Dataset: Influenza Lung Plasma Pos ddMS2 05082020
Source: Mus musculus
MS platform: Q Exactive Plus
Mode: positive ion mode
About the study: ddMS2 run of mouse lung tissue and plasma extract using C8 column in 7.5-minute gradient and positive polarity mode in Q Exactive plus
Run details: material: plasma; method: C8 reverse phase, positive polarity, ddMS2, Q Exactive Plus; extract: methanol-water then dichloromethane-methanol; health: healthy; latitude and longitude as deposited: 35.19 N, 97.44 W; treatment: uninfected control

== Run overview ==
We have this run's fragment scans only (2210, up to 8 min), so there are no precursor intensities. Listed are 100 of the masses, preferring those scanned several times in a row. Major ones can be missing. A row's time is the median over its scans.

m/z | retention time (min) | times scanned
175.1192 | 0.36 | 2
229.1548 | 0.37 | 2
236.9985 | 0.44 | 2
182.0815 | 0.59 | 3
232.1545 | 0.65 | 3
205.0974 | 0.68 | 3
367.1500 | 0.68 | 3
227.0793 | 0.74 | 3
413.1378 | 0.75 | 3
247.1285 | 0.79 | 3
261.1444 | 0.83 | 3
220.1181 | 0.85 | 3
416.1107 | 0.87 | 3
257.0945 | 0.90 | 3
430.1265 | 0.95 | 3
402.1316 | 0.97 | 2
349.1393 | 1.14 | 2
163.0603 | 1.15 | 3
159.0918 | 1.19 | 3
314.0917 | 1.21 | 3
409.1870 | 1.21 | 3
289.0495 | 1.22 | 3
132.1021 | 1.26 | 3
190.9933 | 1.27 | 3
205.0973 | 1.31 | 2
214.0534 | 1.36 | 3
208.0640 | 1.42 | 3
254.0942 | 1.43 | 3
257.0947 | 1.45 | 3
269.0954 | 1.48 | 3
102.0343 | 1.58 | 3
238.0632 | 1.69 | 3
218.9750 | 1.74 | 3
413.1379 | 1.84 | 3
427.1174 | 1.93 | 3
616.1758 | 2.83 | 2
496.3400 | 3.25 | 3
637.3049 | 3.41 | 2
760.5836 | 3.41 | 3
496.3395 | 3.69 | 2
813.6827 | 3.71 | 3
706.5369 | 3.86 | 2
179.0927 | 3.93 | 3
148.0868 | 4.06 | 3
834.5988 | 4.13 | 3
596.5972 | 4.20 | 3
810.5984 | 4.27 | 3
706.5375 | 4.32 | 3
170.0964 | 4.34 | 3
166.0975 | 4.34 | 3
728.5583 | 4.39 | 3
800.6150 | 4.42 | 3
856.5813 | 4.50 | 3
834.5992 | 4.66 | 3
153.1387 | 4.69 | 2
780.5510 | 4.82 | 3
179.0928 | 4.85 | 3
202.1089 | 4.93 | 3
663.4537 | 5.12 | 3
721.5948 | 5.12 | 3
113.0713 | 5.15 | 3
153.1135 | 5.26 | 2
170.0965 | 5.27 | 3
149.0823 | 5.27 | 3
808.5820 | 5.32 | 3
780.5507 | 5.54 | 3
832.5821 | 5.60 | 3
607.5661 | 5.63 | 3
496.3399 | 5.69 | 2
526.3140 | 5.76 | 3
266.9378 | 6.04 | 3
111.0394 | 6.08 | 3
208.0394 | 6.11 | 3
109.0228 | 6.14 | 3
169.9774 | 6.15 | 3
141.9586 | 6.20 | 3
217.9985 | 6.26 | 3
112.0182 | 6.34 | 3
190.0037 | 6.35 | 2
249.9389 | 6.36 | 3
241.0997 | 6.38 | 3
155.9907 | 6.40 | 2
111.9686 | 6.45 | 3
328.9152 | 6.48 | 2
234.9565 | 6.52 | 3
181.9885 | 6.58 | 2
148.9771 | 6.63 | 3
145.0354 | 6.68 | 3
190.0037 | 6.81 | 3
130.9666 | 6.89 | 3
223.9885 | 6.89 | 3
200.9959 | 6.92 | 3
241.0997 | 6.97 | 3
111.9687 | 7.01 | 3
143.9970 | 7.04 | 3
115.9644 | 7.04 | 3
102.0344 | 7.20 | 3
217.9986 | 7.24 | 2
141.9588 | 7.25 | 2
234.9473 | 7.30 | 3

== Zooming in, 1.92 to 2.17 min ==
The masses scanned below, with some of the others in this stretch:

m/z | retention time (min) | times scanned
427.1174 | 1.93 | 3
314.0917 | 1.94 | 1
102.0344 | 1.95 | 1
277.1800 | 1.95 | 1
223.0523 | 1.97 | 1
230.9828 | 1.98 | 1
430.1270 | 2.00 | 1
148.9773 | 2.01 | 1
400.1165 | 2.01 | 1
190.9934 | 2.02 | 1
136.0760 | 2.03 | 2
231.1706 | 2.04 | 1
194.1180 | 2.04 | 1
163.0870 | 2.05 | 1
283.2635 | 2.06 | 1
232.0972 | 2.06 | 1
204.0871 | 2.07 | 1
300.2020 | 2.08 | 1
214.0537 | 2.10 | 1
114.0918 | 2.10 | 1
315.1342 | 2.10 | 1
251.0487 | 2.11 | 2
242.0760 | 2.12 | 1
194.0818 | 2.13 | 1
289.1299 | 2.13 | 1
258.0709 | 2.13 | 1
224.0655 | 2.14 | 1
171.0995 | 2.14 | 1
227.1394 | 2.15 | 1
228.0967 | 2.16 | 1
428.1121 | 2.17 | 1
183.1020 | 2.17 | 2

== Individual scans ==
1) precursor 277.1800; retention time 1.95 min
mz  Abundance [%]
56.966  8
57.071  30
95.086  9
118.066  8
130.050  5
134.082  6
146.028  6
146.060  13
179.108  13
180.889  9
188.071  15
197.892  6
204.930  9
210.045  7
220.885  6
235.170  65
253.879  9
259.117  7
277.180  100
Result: Best ion formula, uncertain: C17H25O3+.
Peaks: 57.071 C4H9+; 95.086 C7H11+; 179.108 C11H15O2+; 235.170 C15H23O2+; 277.180 precursor

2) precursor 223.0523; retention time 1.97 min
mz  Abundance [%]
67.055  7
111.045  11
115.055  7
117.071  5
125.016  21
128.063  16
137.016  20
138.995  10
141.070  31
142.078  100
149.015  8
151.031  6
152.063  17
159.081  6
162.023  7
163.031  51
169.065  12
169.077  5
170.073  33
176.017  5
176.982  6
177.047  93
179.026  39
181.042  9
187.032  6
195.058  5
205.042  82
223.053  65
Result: Ion C12H12ClO2+, likely [M+H]+ of C12H11ClO2; structure open.
Peaks: 67.055 C5H7+; 111.045 C6H7O2+; 115.055 C9H7+; 117.071 C9H9+; 125.016 C7H6Cl+; 128.063 C10H8+•; 137.016 C8H6Cl+; 138.995 C7H4ClO+; 141.070 C11H9+; 142.078 C11H10+•; 149.015 C9H6Cl+; 151.031 C9H8Cl+; 152.063 C12H8+•; 159.081 C11H11O+; 163.031 C10H8Cl+; 169.065 C12H9O+; 170.073 C12H10O+•; 177.047 C11H10Cl+; 179.026 C10H8ClO+; 181.042 C10H10ClO+; 187.032 C12H8Cl+; 195.058 C11H12ClO+; 205.042 C12H10ClO+; 223.053 precursor

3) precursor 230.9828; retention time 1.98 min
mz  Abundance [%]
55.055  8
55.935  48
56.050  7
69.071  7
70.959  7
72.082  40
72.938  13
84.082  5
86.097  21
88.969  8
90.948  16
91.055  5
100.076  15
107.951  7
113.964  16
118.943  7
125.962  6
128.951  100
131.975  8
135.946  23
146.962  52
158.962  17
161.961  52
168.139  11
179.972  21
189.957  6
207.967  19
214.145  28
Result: Reads as inorganic or metal-containing ion.

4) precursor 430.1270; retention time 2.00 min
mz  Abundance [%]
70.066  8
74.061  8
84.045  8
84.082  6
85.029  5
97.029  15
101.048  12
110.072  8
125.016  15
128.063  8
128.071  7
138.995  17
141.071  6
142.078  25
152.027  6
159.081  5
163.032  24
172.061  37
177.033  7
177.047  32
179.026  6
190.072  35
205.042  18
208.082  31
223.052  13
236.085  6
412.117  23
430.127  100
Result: Small ions: 141.071 C11H9+, 128.071 C6H10NO2+, 110.072 C5H8N3+, 97.029 C5H5O2+, 85.029 C4H5O2+, 84.082 C5H10N+, 84.045 C4H6NO+, 74.061 C3H8NO+, 70.066 C4H8N+. Often a marker: 110.072 (histidine immonium), 84.082 (lysine or pipecolate immonium), 84.045 (glutamate or glutamine fragment); isomers are possible. Formula: undetermined. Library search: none.

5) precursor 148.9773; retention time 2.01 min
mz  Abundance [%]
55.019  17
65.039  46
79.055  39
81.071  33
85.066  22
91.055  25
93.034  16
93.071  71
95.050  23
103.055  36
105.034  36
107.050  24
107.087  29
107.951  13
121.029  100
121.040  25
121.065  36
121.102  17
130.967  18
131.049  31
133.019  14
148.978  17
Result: Mass differences fit H2O to 130.967. Formula: undetermined. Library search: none.

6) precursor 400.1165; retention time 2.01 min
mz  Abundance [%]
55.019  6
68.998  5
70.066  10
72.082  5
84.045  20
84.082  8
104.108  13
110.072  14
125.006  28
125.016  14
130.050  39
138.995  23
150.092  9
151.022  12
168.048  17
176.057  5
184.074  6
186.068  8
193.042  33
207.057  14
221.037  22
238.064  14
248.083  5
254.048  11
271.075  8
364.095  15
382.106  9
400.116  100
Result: Mass differences fit C5H7NO3 to 271.075, C6H10O5 to 238.064. Small ions: 150.092 C9H12NO+, 130.050 C5H8NO3+, 110.072 C5H8N3+, 104.108 C5H14NO+, 84.082 C5H10N+, 84.045 C4H6NO+, 70.066 C4H8N+, 55.019 C3H3O+. Often a marker: 110.072 (histidine immonium), 104.108 (choline), 84.082 (lysine or pipecolate immonium); isomers are possible. Formula: undetermined. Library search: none.

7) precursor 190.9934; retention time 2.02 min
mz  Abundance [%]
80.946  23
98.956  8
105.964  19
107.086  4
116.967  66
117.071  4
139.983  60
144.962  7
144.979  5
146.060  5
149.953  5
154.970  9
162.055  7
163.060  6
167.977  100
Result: Reads as inorganic or metal-containing ion.

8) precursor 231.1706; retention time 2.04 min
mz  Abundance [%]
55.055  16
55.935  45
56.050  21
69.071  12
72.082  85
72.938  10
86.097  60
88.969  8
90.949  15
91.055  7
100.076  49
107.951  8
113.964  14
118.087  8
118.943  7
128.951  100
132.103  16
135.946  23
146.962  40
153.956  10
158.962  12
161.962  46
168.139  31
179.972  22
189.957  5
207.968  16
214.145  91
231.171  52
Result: Ion C11H23N2O3+, likely [M+H]+ of C11H22N2O3; structure open.
Peaks: 55.055 C4H7+; 56.050 C3H6N+; 69.071 C5H9+; 72.082 C4H10N+; 86.097 C5H12N+; 91.055 C7H7+; 100.076 C5H10NO+; 118.087 C5H12NO2+; 132.103 C6H14NO2+; 168.139 C10H18NO+; 214.145 C11H20NO3+; 231.171 precursor
Possible structures for C11H22N2O3 [M+H]+ (probability): 2-(5-aminopentanoylamino)-4-methylpentanoic acid, CC(C)CC(NC(=O)CCCCN)C(=O)O: 0.36; 2-(5-aminopentanoylamino)hexanoic acid, CCCCC(NC(=O)CCCCN)C(=O)O: 0.03; not listed: 0.61

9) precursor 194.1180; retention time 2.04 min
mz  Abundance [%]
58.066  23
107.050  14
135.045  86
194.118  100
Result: Ion C11H16NO2+, likely [M]+ of C11H16NO2; structure open.
Peaks: 58.066 C3H8N+; 107.050 C7H7O+; 135.045 C8H7O2+; 194.118 precursor
Possible structures for C11H16NO2 [M]+ (probability): (4-carboxyphenyl)methyl-trimethylazanium, C[N+](C)(C)Cc1ccc(C(=O)O)cc1: 0.57; (3-carboxyphenyl)methyl-trimethylazanium, C[N+](C)(C)Cc1cccc(C(=O)O)c1: 0.06; not listed: 0.37

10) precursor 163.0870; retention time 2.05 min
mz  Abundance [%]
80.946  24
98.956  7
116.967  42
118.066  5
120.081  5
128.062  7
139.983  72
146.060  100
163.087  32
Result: The ion is C9H11N2O+. Some main peaks are unassigned, so the spectrum may be mixed.

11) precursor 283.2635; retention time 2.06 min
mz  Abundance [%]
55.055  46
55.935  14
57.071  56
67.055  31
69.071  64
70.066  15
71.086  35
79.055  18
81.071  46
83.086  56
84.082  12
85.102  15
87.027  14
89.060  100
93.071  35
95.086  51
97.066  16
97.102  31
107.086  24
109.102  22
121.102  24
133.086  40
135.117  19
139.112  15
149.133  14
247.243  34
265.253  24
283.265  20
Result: Mass differences fit H2O to 265.253, 2 H2O to 247.243. Small ions: 139.112 C9H15O+, 109.102 C8H13+, 97.102 C7H13+, 97.066 C6H9O+, 95.086 C7H11+, 89.060 C4H9O2+, 85.102 C6H13+, 83.086 C6H11+, 81.071 C6H9+, 79.055 C6H7+, 71.086 C5H11+, 70.066 C4H8N+, 69.071 C5H9+, 67.055 C5H7+, 57.071 C4H9+, 55.055 C4H7+. Often a marker: 89.060 (polyethylene glycol unit); isomers are possible. Formula: undetermined. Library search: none.

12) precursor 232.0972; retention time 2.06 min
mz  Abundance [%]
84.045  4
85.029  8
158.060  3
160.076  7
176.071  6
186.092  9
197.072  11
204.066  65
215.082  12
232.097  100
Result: Best ion formula, uncertain: C13H14NO3+.
Peaks: 84.045 C4H6NO+; 85.029 C4H5O2+; 158.060 C10H8NO+; 160.076 C10H10NO+; 176.071 C10H10NO2+; 186.092 C12H12NO+; 204.066 C11H10NO3+; 232.097 precursor

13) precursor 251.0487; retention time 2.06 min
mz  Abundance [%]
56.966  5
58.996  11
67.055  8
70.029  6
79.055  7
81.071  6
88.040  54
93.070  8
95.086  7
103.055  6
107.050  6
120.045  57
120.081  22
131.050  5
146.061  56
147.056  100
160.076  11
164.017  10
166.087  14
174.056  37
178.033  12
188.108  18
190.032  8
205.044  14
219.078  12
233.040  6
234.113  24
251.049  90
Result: Ion C11H11N2O3S+, likely [M+H]+ of C11H10N2O3S; structure open. A better scan would help confirm this.
Peaks: 58.996 C2H3S+; 67.055 C5H7+; 70.029 C3H4NO+; 79.055 C6H7+; 88.040 C3H6NO2+; 93.070 C7H9+; 103.055 C8H7+; 107.050 C7H7O+; 120.045 C7H6NO+; 120.081 C8H10N+; 131.050 C9H7O+; 146.061 C9H8NO+; 147.056 C8H7N2O+; 160.076 C10H10NO+; 164.017 C8H6NOS+; 174.056 C10H8NO2+; 178.033 C9H8NOS+; 190.032 C10H8NOS+; 205.044 C10H9N2OS+; 219.078 C11H11N2O3+; 251.049 precursor
Possible structures for C11H10N2O3S [M+H]+ (probability): O=C(O)C1CSC2(N1)C(=O)Nc1ccccc12: 0.21; O=C(O)C1CSC2Nc3ccccc3C(=O)N21 (in silico): 0.07; not listed: 0.72

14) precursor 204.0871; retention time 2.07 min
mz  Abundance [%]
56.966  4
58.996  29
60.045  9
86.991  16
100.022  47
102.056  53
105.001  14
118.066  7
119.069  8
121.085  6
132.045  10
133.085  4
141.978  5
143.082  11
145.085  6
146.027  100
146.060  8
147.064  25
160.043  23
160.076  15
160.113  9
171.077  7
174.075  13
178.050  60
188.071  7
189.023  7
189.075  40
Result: Best ion formula, uncertain: C8H14NO5+. A better scan would help confirm this. Some main peaks are unassigned, so the spectrum may be mixed.

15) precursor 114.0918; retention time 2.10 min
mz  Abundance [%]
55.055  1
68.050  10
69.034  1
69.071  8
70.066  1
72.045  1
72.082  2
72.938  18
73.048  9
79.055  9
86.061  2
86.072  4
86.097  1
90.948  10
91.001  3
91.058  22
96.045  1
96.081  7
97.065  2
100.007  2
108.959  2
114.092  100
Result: Ion C6H12NO+, likely [M+H]+ of C6H11NO; structure open.

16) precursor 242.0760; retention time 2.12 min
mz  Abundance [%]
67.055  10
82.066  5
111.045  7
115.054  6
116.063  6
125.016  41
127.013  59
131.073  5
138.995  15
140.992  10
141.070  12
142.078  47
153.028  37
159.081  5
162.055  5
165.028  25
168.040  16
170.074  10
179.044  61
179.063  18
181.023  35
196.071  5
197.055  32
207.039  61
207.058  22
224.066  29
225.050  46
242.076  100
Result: Mass differences fit NH3 to 225.050, H2O to 224.066, H2O + NH3 to 207.039, CH3NO to 197.055. Small ions: 141.070 C11H9+, 115.054 C9H7+, 111.045 C6H7O2+, 82.066 C5H8N+. Formula: undetermined. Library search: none.

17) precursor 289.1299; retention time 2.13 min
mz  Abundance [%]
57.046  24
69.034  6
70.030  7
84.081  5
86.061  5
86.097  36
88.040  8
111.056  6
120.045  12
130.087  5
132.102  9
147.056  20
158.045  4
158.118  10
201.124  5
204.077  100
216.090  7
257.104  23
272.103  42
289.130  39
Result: Ion C14H17N4O3+, likely [M+H]+ of C14H16N4O3; structure open.
Peaks: 57.046 C2H5N2+; 69.034 C4H5O+; 70.030 C3H4NO+; 84.081 C5H10N+; 86.061 C4H8NO+; 86.097 C5H12N+; 88.040 C3H6NO2+; 111.056 C5H7N2O+; 120.045 C7H6NO+; 130.087 C6H12NO2+; 147.056 C8H7N2O+; 204.077 C10H10N3O2+; 257.104 C13H13N4O2+; 289.130 precursor

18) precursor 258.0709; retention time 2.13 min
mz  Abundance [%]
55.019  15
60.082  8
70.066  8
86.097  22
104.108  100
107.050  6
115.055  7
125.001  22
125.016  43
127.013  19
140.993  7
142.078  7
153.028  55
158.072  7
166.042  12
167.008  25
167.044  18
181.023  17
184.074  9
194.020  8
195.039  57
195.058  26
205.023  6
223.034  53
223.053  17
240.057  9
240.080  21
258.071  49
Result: Mass differences fit H2O + NH3 to 223.034, C3H9NO2 to 167.008. Small ions: 158.072 C9H8N3+, 115.055 C9H7+, 70.066 C4H8N+, 55.019 C3H3O+. Formula: undetermined. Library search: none.

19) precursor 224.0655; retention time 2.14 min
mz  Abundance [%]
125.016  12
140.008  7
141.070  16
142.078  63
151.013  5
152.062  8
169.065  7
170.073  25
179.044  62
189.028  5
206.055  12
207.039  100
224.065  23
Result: Mass differences fit NH3 to 207.039, H2O to 206.055, CH3NO to 179.044. Formula: undetermined. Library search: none.

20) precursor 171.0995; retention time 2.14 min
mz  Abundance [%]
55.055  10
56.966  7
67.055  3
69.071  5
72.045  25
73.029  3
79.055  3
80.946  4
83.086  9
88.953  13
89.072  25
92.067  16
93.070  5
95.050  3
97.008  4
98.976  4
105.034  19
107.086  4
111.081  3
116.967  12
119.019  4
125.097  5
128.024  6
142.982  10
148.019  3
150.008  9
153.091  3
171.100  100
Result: Best ion formula, uncertain: C7H16NaO3+. This ion alone may not settle the call.

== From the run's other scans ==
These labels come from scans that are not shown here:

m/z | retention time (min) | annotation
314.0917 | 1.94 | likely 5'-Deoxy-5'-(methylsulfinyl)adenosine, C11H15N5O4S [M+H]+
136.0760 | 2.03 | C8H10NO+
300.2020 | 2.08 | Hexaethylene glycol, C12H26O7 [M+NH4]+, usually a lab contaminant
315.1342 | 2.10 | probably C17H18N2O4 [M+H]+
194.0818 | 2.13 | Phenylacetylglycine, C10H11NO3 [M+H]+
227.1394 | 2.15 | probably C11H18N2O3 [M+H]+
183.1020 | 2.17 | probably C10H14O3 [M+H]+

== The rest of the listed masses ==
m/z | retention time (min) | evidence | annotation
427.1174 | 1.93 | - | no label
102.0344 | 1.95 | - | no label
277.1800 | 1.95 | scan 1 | tentatively C17H25O3+
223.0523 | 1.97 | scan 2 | probably C12H11ClO2 [M+H]+
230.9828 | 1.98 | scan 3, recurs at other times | probably an inorganic or metal-containing ion (perhaps background, or a peak's tail)
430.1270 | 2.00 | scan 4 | no label
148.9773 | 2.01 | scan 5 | no label
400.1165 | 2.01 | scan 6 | no label
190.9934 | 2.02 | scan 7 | probably an inorganic or metal-containing ion
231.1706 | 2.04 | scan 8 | probably C11H22N2O3 [M+H]+
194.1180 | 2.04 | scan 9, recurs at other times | probably C11H16NO2 [M]+ (perhaps background, or a peak's tail)
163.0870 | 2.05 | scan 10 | probably C9H11N2O+ (the spectrum may be mixed)
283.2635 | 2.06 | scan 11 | no label
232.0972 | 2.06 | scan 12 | tentatively C13H14NO3+
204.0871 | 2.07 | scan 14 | tentatively C8H14NO5+ (the spectrum may be mixed)
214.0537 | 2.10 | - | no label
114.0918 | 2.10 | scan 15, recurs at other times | probably C6H11NO [M+H]+ (perhaps background, or a peak's tail)
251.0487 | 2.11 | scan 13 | probably C11H10N2O3S [M+H]+
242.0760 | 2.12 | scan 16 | no label
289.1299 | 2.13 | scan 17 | probably C14H16N4O3 [M+H]+
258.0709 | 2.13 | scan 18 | no label
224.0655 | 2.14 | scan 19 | no label
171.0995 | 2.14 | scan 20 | tentatively C7H16NaO3+
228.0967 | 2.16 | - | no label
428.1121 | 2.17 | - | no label